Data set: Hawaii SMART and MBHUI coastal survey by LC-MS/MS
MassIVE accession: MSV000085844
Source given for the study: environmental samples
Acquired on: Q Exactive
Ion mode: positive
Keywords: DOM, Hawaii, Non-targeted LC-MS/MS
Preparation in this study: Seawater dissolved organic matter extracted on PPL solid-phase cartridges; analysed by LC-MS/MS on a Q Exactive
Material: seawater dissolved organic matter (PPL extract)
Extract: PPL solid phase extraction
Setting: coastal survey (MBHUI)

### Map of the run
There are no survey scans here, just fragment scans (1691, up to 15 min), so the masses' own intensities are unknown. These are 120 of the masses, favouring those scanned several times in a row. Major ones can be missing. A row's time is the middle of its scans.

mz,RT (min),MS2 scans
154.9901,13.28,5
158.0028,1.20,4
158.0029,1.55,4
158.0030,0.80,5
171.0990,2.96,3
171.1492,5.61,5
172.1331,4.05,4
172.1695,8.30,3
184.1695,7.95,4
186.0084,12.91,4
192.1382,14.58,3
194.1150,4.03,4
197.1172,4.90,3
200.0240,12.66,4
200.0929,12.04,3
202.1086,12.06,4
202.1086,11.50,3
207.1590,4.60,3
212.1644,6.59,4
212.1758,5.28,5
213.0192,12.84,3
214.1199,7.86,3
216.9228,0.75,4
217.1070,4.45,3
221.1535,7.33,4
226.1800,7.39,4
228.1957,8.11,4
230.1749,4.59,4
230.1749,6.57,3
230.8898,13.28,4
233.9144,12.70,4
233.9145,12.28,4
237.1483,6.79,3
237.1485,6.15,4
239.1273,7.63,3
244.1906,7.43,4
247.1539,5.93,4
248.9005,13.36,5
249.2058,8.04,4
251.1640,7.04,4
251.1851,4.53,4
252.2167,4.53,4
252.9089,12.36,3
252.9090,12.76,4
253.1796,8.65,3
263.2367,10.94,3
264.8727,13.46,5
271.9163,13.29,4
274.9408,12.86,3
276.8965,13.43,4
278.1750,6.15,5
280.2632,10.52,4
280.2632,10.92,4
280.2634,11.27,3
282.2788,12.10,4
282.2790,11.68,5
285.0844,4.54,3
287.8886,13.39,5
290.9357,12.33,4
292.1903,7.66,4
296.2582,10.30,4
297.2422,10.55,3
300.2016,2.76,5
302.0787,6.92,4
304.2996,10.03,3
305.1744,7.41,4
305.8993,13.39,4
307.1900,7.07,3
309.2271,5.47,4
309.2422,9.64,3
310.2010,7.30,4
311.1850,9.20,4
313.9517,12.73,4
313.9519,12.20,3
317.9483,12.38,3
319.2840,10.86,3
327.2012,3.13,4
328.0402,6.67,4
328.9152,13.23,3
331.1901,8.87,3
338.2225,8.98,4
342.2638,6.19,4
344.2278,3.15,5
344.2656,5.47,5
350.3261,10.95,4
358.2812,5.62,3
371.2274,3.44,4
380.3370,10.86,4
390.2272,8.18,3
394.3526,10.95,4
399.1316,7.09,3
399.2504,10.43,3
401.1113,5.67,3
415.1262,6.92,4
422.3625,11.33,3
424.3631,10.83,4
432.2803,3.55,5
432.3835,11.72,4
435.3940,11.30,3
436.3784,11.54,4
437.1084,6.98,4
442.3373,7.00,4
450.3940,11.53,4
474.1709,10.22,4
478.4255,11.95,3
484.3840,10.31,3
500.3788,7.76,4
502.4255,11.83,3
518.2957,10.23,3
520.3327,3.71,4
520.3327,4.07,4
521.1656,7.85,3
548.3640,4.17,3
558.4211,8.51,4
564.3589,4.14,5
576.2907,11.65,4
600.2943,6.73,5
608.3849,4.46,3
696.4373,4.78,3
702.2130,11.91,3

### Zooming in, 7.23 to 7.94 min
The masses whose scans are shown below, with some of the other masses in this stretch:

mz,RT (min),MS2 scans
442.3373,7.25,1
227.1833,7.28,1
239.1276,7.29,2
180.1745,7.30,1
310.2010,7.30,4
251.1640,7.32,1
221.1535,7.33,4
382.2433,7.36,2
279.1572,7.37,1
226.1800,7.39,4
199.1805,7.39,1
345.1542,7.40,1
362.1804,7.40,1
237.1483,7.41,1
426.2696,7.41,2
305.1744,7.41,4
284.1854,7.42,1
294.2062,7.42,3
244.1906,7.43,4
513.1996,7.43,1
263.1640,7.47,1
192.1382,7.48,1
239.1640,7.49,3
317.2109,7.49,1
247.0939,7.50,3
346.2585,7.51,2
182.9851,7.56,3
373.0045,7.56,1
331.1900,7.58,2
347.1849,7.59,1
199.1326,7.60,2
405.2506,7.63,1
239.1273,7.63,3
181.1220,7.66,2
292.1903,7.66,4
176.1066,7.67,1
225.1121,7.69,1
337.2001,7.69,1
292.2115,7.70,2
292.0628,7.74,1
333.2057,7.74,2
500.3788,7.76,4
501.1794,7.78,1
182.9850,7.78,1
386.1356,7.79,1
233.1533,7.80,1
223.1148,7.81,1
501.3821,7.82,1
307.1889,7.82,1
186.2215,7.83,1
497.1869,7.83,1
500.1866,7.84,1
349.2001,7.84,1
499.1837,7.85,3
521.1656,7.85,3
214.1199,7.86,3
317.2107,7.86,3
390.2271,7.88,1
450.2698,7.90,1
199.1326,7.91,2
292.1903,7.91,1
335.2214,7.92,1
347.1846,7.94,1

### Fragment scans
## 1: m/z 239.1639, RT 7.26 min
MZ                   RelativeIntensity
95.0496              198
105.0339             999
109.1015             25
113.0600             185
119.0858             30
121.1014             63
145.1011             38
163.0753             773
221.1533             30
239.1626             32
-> C14H23O3+; most likely C14H22O3 as [M+H]+. No structure assigned. (p = 0.85).
Assigned peaks:
- m/z 95.0496 C6H7O+
- m/z 105.0339 C7H5O+
- m/z 113.0600 C6H9O2+
- m/z 121.1014 C9H13+
- m/z 239.1626 precursor

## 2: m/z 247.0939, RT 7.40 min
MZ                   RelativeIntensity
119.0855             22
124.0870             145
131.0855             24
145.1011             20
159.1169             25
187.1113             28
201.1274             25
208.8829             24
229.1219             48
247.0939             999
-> C12H16NaO4+; most likely C12H16O4 as [M+Na]+. No structure assigned. (p = 0.85).
Assigned peaks:
- m/z 119.0855 C9H11+
- m/z 131.0855 C10H11+
- m/z 145.1011 C11H13+
- m/z 247.0939 precursor

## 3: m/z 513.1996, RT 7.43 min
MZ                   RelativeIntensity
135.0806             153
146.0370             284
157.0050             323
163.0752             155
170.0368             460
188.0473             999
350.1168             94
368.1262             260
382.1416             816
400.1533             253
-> Small ions: 135.0806 C9H11O+. Formula candidates: C28H30N2NaO6+, score 0.24.

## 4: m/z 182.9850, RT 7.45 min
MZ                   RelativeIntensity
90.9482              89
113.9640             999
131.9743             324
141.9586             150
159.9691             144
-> Reads as inorganic or metal-containing ion. (p = 0.80)

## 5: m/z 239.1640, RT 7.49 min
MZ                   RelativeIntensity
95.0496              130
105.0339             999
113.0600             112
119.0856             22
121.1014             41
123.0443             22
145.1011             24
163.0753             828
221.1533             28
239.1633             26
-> C14H23O3+; most likely C14H22O3 as [M+H]+. No structure assigned. (p = 0.85).
Assigned peaks:
- m/z 95.0496 C6H7O+
- m/z 105.0339 C7H5O+
- m/z 113.0600 C6H9O2+
- m/z 121.1014 C9H13+
- m/z 239.1633 precursor

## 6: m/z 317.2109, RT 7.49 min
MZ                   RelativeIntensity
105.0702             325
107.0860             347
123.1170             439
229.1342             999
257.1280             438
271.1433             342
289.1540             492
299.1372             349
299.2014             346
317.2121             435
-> Ion formula C20H29O3+; adduct and structure open. (p = 1.00).
Assigned peaks:
- m/z 105.0702 C8H9+
- m/z 107.0860 C8H11+
- m/z 123.1170 C9H15+
- m/z 299.2014 C20H27O2+ loss of H2O
- m/z 317.2121 precursor

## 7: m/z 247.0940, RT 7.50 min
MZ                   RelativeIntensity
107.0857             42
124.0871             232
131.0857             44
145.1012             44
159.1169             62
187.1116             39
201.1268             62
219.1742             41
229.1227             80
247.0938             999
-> C12H16NaO4+; most likely C12H16O4 as [M+Na]+. No structure assigned. (p = 0.84).
Assigned peaks:
- m/z 107.0857 C8H11+
- m/z 131.0857 C10H11+
- m/z 145.1012 C11H13+
- m/z 247.0938 precursor

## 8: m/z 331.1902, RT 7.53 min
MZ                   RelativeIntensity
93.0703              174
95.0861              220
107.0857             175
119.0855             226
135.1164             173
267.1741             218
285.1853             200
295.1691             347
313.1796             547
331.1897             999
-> Ion formula C20H27O4+; adduct and structure open. (p = 1.00).
Assigned peaks:
- m/z 93.0703 C7H9+
- m/z 95.0861 C7H11+
- m/z 107.0857 C8H11+
- m/z 119.0855 C9H11+
- m/z 135.1164 C10H15+
- m/z 267.1741 C19H23O+ loss of CH2O2 + H2O
- m/z 285.1853 C19H25O2+ loss of CH2O2
- m/z 295.1691 C20H23O2+ loss of 2 H2O
- m/z 313.1796 C20H25O3+ loss of H2O
- m/z 331.1897 precursor

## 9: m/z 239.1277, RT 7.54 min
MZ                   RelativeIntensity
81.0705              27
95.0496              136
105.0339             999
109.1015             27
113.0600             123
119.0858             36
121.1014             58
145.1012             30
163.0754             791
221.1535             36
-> C13H19O4+; most likely C13H18O4 as [M+H]+. No structure assigned. (p = 0.99). Likely class: Benzene and substituted derivatives.
Assigned peaks:
- m/z 95.0496 C6H7O+
- m/z 105.0339 C7H5O+
- m/z 113.0600 C6H9O2+
- m/z 121.1014 C9H13+
- m/z 163.0754 C10H11O2+ loss of C3H8O2

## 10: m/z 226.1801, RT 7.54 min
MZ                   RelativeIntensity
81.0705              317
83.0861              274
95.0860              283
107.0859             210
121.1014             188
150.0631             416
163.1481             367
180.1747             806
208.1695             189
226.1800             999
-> Ion formula C13H24NO2+; adduct and structure open. (p = 1.00).
Assigned peaks:
- m/z 81.0705 C6H9+
- m/z 83.0861 C6H11+
- m/z 95.0860 C7H11+
- m/z 107.0859 C8H11+
- m/z 121.1014 C9H13+
- m/z 163.1481 C12H19+ loss of CH5NO2
- m/z 180.1747 C12H22N+ loss of CH2O2
- m/z 208.1695 C13H22NO+ loss of H2O
- m/z 226.1800 precursor

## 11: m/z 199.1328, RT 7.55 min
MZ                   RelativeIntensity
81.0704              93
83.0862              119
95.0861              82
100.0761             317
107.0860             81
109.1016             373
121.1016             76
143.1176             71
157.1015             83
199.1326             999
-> C11H19O3+; most likely C11H18O3 as [M+H]+. No structure assigned. (p = 0.88).
Assigned peaks:
- m/z 81.0704 C6H9+
- m/z 83.0862 C6H11+
- m/z 95.0861 C7H11+
- m/z 107.0860 C8H11+ loss of C3H8O3
- m/z 109.1016 C8H13+ loss of C3H6O3
- m/z 121.1016 C9H13+ loss of C2H6O3
- m/z 199.1326 precursor

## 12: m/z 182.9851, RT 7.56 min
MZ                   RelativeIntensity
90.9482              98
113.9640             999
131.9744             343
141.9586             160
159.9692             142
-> Reads as inorganic or metal-containing ion. (p = 0.80)

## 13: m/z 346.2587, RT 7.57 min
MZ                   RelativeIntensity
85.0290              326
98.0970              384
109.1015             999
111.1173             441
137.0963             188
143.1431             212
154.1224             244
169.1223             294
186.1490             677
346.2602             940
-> Tentative composition C18H36NO5+. (p = 0.67).
Assigned peaks:
- m/z 85.0290 C4H5O2+
- m/z 98.0970 C6H12N+
- m/z 109.1015 C8H13+
- m/z 111.1173 C8H15+
- m/z 137.0963 C9H13O+
- m/z 143.1431 C9H19O+
- m/z 154.1224 C9H16NO+
- m/z 169.1223 C10H17O2+
- m/z 186.1490 C10H20NO2+
- m/z 346.2602 precursor

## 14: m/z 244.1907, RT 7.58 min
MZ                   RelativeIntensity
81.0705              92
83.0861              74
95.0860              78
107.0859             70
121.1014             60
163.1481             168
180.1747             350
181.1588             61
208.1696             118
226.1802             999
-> C13H26NO3+; most likely C13H25NO3 as [M+H]+. No structure assigned. (p = 0.99). Likely class: Fatty Acyls.
Ranked candidates for C13H25NO3 [M+H]+:
- 0.21 13-amino-13-oxotridecanoic acid, NC(=O)CCCCCCCCCCCC(=O)O (in silico)
- 0.79 none of these
Assigned peaks:
- m/z 81.0705 C6H9+
- m/z 83.0861 C6H11+
- m/z 95.0860 C7H11+
- m/z 107.0859 C8H11+
- m/z 121.1014 C9H13+
- m/z 163.1481 C12H19+
- m/z 180.1747 C12H22N+ loss of CH2O2 + H2O
- m/z 181.1588 C12H21O+ loss of CH5NO2
- m/z 208.1696 C13H22NO+ loss of 2 H2O
- m/z 226.1802 C13H24NO2+ loss of H2O

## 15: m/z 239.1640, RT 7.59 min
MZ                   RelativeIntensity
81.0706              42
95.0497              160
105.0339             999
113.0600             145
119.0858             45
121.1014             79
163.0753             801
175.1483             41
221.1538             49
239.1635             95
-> C14H23O3+; most likely C14H22O3 as [M+H]+. No structure assigned. (p = 0.85).
Assigned peaks:
- m/z 81.0706 C6H9+
- m/z 95.0497 C6H7O+
- m/z 105.0339 C7H5O+
- m/z 113.0600 C6H9O2+
- m/z 119.0858 C9H11+
- m/z 121.1014 C9H13+
- m/z 175.1483 C13H19+ loss of CH2O2 + H2O
- m/z 221.1538 C14H21O2+ loss of H2O
- m/z 239.1635 precursor

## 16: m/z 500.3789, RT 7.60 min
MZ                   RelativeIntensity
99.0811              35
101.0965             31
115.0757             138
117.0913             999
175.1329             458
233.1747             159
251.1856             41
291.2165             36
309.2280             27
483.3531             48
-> [M+NH4]+ of C24H50O9, probably PPG (8), CC(O)COC(C)COC(C)COC(C)COC(C)COC(C)COC(C)COC(C)CO. (p = 0.77). Likely class: Organooxygen compounds.
Ranked candidates for C24H50O9 [M+NH4]+:
- 0.77 PPG (8), CC(O)COC(C)COC(C)COC(C)COC(C)COC(C)COC(C)COC(C)CO
- 0.05 OCCCOCCCOCCCOCCCOCCCOCCCOCCCOCCCO
- 0.04 CC(O)COC(C)COC(C)COC(C)COCC(C)OCC(C)OCC(C)OCC(C)O
- 0.14 none of these
Assigned peaks:
- m/z 115.0757 C6H11O2+
- m/z 117.0913 C6H13O2+
- m/z 175.1329 C9H19O3+
- m/z 233.1747 C12H25O4+
- m/z 251.1856 C12H27O5+
- m/z 483.3531 C24H51O9+ loss of NH3

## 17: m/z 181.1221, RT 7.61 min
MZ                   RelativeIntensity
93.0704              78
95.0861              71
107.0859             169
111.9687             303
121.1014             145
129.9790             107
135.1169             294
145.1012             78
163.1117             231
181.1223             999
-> Ion formula C11H17O2+; adduct and structure open. (p = 1.00).
Ranked candidates for C11H16O2 [M+H]+:
- 0.34 Dihydroactinidiolide, CC1(C)CCCC2(C)OC(=O)C=C12
- 0.66 none of these
Assigned peaks:
- m/z 93.0704 C7H9+ loss of C4H8O2
- m/z 95.0861 C7H11+ loss of C4H6O2
- m/z 107.0859 C8H11+ loss of C3H6O2
- m/z 121.1014 C9H13+ loss of C2H4O2
- m/z 135.1169 C10H15+ loss of CH2O2
- m/z 145.1012 C11H13+ loss of 2 H2O
- m/z 163.1117 C11H15O+ loss of H2O
- m/z 181.1223 precursor

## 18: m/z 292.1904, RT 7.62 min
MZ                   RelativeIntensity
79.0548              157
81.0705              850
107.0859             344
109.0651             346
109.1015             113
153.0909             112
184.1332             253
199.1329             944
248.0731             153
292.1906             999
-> Ion formula C17H26NO3+; adduct and structure open. (p = 0.97).
Assigned peaks:
- m/z 79.0548 C6H7+
- m/z 81.0705 C6H9+
- m/z 107.0859 C8H11+
- m/z 109.0651 C7H9O+
- m/z 109.1015 C8H13+
- m/z 153.0909 C9H13O2+
- m/z 184.1332 C10H18NO2+
- m/z 199.1329 C11H19O3+ loss of C6H7N
- m/z 292.1906 precursor

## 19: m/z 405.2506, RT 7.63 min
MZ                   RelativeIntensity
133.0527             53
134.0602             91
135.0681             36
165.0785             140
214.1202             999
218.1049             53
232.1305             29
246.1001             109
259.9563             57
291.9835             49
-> Tentative composition C24H34N2NaO2+. A better scan would help confirm this. (p = 0.77).
Assigned peaks:
- m/z 134.0602 C8H8NO+
- m/z 165.0785 C9H11NO2+•
- m/z 214.1202 C12H17NNaO+

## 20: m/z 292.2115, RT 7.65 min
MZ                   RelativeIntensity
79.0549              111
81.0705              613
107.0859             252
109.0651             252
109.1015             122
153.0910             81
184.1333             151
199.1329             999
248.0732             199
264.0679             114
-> Tentative composition C14H30NO5+. (p = 0.69).
Assigned peaks:
- m/z 79.0549 C6H7+
- m/z 81.0705 C6H9+
- m/z 107.0859 C8H11+
- m/z 109.0651 C7H9O+
- m/z 109.1015 C8H13+
- m/z 153.0910 C9H13O2+
- m/z 199.1329 C11H19O3+

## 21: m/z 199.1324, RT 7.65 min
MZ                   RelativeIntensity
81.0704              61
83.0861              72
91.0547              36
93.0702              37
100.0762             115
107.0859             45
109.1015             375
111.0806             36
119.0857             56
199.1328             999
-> Ion formula C11H19O3+; adduct and structure open. (p = 0.99).
Assigned peaks:
- m/z 81.0704 C6H9+
- m/z 83.0861 C6H11+
- m/z 91.0547 C7H7+
- m/z 93.0702 C7H9+
- m/z 107.0859 C8H11+ loss of C3H8O3
- m/z 109.1015 C8H13+ loss of C3H6O3
- m/z 111.0806 C7H11O+ loss of C4H8O2
- m/z 119.0857 C9H11+
- m/z 199.1328 precursor

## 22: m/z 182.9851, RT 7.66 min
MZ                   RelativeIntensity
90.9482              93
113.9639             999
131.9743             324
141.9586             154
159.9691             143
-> Reads as inorganic or metal-containing ion. (p = 0.80)

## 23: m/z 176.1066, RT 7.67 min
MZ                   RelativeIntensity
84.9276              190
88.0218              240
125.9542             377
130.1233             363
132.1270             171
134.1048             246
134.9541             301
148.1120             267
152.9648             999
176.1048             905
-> Neutral losses: CO to 148.1120. Small ions: 148.1120 C10H14N+.

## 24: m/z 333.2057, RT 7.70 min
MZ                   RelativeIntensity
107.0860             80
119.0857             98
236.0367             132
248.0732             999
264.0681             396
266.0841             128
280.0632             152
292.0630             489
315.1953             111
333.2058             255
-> C20H29O4+; most likely C20H28O4 as [M+H]+. No structure assigned. Some main peaks are unassigned, so the spectrum may be mixed.

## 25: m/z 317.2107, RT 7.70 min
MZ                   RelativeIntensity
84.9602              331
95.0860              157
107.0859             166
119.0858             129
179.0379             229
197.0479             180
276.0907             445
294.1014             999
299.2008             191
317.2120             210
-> Ion formula C20H29O3+; adduct and structure open. Some main peaks are unassigned, so the spectrum may be mixed.

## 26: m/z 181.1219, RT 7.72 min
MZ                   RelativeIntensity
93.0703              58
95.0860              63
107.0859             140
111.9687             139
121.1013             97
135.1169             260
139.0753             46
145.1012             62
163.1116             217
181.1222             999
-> [M+H]+ of C11H16O2, probably Dihydroactinidiolide, CC1(C)CCCC2(C)OC(=O)C=C12. (p = 0.82). Likely class: Benzofurans.
Ranked candidates for C11H16O2 [M+H]+:
- 0.82 Dihydroactinidiolide, CC1(C)CCCC2(C)OC(=O)C=C12
- 0.18 none of these
Assigned peaks:
- m/z 93.0703 C7H9+ loss of C4H8O2
- m/z 95.0860 C7H11+ loss of C4H6O2
- m/z 107.0859 C8H11+ loss of C3H6O2
- m/z 121.1013 C9H13+ loss of C2H4O2
- m/z 135.1169 C10H15+ loss of CH2O2
- m/z 139.0753 C8H11O2+ loss of C3H6
- m/z 145.1012 C11H13+ loss of 2 H2O
- m/z 163.1116 C11H15O+ loss of H2O
- m/z 181.1222 precursor

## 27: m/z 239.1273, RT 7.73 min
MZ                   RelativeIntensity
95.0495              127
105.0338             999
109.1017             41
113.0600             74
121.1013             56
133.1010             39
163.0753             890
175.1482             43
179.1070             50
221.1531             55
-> C13H19O4+; most likely C13H18O4 as [M+H]+. No structure assigned. (p = 0.97). Likely class: Benzene and substituted derivatives.
Assigned peaks:
- m/z 95.0495 C6H7O+
- m/z 105.0338 C7H5O+
- m/z 109.1017 C8H13+
- m/z 113.0600 C6H9O2+
- m/z 121.1013 C9H13+
- m/z 163.0753 C10H11O2+ loss of C3H8O2
- m/z 179.1070 C11H15O2+ loss of C2H4O2

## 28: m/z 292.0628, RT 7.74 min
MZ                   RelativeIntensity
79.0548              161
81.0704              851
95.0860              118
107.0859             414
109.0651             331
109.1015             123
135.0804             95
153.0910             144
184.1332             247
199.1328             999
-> Small ions: 109.0651 C7H9O+, 107.0859 C8H11+, 95.0860 C7H11+, 81.0704 C6H9+, 79.0548 C6H7+.

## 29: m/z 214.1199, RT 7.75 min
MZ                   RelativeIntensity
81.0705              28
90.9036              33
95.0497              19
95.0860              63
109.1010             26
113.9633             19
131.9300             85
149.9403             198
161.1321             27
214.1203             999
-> Ion formula C12H17NNaO+; adduct and structure open. Another ion of the same compound would help confirm this.

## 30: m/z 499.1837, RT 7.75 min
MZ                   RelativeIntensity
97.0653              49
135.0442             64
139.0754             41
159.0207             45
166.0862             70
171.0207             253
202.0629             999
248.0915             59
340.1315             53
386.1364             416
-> C23H32ClN2O8+; most likely C23H31ClN2O8 as [M+H]+. No structure assigned. Another ion of the same compound would help confirm this. (p = 0.77).
Assigned peaks:
- m/z 97.0653 C6H9O+
- m/z 135.0442 C8H7O2+
- m/z 139.0754 C8H11O2+
- m/z 159.0207 C7H8ClO2+
- m/z 166.0862 C9H12NO2+
- m/z 171.0207 C8H8ClO2+
- m/z 202.0629 C9H13ClNO2+
- m/z 248.0915 C13H14NO4+
- m/z 340.1315 C17H23ClNO4+
- m/z 386.1364 C18H25ClNO6+

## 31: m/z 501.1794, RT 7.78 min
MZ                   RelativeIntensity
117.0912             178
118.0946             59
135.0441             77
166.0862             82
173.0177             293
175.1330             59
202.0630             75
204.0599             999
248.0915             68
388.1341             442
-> Small ions: 117.0912 C6H13O2+.

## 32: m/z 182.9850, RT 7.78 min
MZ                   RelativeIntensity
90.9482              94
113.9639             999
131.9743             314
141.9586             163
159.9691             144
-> Reads as inorganic or metal-containing ion. (p = 0.80)

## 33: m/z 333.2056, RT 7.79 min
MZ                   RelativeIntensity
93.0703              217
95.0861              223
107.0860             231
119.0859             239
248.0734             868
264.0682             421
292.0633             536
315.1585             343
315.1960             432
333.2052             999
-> C20H29O4+; most likely C20H28O4 as [M+H]+. No structure assigned. (p = 0.77).
Assigned peaks:
- m/z 93.0703 C7H9+
- m/z 95.0861 C7H11+
- m/z 107.0860 C8H11+
- m/z 119.0859 C9H11+
- m/z 315.1960 C20H27O3+ loss of H2O
- m/z 333.2052 precursor

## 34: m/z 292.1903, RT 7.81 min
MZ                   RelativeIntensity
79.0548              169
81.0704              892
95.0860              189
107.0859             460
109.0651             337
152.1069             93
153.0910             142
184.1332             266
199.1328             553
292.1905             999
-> Ion formula C17H26NO3+; adduct and structure open. (p = 0.97).
Assigned peaks:
- m/z 79.0548 C6H7+
- m/z 81.0704 C6H9+
- m/z 95.0860 C7H11+
- m/z 107.0859 C8H11+
- m/z 109.0651 C7H9O+
- m/z 152.1069 C9H14NO+
- m/z 153.0910 C9H13O2+
- m/z 184.1332 C10H18NO2+
- m/z 199.1328 C11H19O3+ loss of C6H7N
- m/z 292.1905 precursor

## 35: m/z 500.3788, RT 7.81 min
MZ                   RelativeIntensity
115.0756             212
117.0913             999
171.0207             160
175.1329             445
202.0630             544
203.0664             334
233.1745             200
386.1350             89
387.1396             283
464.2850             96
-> Tentatively PPG (8), CC(O)COC(C)COC(C)COC(C)COC(C)COC(C)COC(C)COC(C)CO (C24H50O9, [M+NH4]+). (p = 0.55). Likely class: Organooxygen compounds.
Ranked candidates for C24H50O9 [M+NH4]+:
- 0.55 PPG (8), CC(O)COC(C)COC(C)COC(C)COC(C)COC(C)COC(C)COC(C)CO
- 0.45 none of these
Assigned peaks:
- m/z 115.0756 C6H11O2+
- m/z 117.0913 C6H13O2+
- m/z 175.1329 C9H19O3+
- m/z 233.1745 C12H25O4+

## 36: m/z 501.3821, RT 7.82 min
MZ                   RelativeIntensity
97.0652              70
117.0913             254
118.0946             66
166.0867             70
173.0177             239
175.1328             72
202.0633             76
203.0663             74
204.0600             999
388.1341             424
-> Ion formula C24H54NO9+; adduct and structure open. The selected precursor is its M+1 isotope peak.

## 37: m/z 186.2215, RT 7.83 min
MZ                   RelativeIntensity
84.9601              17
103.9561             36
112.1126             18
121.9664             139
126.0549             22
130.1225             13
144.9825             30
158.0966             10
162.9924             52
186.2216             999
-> Tentative composition C12H28N+. The call may need more than this one scan.

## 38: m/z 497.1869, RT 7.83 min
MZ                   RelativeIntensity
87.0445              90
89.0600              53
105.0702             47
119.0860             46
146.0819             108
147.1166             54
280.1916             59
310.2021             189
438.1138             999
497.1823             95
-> Neutral losses: C3H9N to 438.1138. Small ions: 147.1166 C11H15+, 146.0819 C6H12NO3+, 89.0600 C4H9O2+, 87.0445 C4H7O2+. Formula candidates: C23H34N2O6PS+, score 0.11.

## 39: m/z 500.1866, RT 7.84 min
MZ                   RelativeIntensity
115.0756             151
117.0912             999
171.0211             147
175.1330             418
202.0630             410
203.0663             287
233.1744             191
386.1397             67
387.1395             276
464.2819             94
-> Small ions: 117.0912 C6H13O2+, 115.0756 C6H11O2+.

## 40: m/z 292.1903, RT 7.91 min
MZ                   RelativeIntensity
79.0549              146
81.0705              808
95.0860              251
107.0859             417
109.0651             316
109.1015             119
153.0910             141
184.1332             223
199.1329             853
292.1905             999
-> Ion formula C17H26NO3+; adduct and structure open. (p = 0.97).
Assigned peaks:
- m/z 79.0549 C6H7+
- m/z 81.0705 C6H9+
- m/z 95.0860 C7H11+
- m/z 107.0859 C8H11+
- m/z 109.0651 C7H9O+
- m/z 109.1015 C8H13+
- m/z 153.0910 C9H13O2+
- m/z 184.1332 C10H18NO2+
- m/z 199.1329 C11H19O3+ loss of C6H7N
- m/z 292.1905 precursor

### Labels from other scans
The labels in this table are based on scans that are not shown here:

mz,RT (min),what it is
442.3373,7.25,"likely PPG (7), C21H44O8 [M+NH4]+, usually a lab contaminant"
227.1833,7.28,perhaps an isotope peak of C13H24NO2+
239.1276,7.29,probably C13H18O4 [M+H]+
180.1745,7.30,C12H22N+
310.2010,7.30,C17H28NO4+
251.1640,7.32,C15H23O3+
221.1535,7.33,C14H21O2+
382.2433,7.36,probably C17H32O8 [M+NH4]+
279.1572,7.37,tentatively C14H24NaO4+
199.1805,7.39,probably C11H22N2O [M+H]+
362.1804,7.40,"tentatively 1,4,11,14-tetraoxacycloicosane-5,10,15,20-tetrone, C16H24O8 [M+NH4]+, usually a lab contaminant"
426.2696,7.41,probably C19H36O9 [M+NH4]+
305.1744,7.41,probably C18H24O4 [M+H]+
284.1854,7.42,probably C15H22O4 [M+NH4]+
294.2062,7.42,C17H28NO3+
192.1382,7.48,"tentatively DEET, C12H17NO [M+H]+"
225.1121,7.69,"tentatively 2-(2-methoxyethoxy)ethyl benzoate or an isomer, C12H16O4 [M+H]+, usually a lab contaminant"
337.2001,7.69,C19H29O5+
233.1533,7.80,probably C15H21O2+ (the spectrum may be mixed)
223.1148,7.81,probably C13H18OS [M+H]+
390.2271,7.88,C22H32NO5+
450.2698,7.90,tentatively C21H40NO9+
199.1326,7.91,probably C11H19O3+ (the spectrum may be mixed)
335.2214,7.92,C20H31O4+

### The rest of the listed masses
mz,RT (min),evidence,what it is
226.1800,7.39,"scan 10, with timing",probably [M+H-H2O]+ of the molecule that gives 244.1906 (C13H25NO3)
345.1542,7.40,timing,"probably [M+H]+ of the molecule that gives 362.1804 (C16H24O8), usually a lab contaminant"
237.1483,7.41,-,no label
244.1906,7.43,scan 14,probably C13H25NO3 [M+H]+
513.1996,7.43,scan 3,no label
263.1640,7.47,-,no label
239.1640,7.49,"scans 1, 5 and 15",probably C14H22O3 [M+H]+
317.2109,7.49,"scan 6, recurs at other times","C20H29O3+ (perhaps background, or a peak's tail)"
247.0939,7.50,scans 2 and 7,probably C12H16O4 [M+Na]+
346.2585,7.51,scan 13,tentatively C18H36NO5+
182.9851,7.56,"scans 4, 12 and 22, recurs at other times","probably an inorganic or metal-containing ion (perhaps background, or a peak's tail)"
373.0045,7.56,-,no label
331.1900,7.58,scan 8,C20H27O4+
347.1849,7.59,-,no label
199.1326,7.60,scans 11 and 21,probably C11H18O3 [M+H]+
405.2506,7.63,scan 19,tentatively C24H34N2NaO2+
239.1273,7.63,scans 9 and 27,probably C13H18O4 [M+H]+
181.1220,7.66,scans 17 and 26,"likely Dihydroactinidiolide, C11H16O2 [M+H]+"
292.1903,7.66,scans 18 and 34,C17H26NO3+
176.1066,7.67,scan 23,no label
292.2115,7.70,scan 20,tentatively C14H30NO5+
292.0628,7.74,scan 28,no label
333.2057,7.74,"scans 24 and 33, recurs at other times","probably C20H28O4 [M+H]+ (the spectrum may be mixed) (perhaps background, or a peak's tail)"
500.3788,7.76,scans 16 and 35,"likely PPG (8), C24H50O9 [M+NH4]+, usually a lab contaminant"
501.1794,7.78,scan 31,no label
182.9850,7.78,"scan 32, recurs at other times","probably an inorganic or metal-containing ion (perhaps background, or a peak's tail)"
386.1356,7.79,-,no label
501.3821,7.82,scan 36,perhaps an isotope peak of C24H54NO9+
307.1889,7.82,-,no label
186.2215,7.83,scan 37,tentatively C12H28N+
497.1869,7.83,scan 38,no label
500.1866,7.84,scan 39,no label
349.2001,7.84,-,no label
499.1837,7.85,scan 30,probably C23H31ClN2O8 [M+H]+
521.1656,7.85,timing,probably [M+Na]+ of the molecule that gives 499.1837 (C23H31ClN2O8)
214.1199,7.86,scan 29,probably C12H17NNaO+
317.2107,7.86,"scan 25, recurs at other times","probably C20H29O3+ (the spectrum may be mixed) (perhaps background, or a peak's tail)"
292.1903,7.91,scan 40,C17H26NO3+
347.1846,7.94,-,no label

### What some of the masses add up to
- At 7.40 min, 2 masses probably come from one molecule, tentatively 1,4,11,14-tetraoxacycloicosane-5,10,15,20-tetrone (C16H24O8), usually a lab contaminant: 362.1804 [M+NH4]+ and 345.1542 [M+H]+.
- At 7.43 min, 2 masses probably come from one molecule, C13H25NO3: 244.1906 [M+H]+ and 226.1800 [M+H-H2O]+.
- At 7.85 min, 2 masses probably come from one molecule, C23H31ClN2O8: 499.1837 [M+H]+ and 521.1656 [M+Na]+.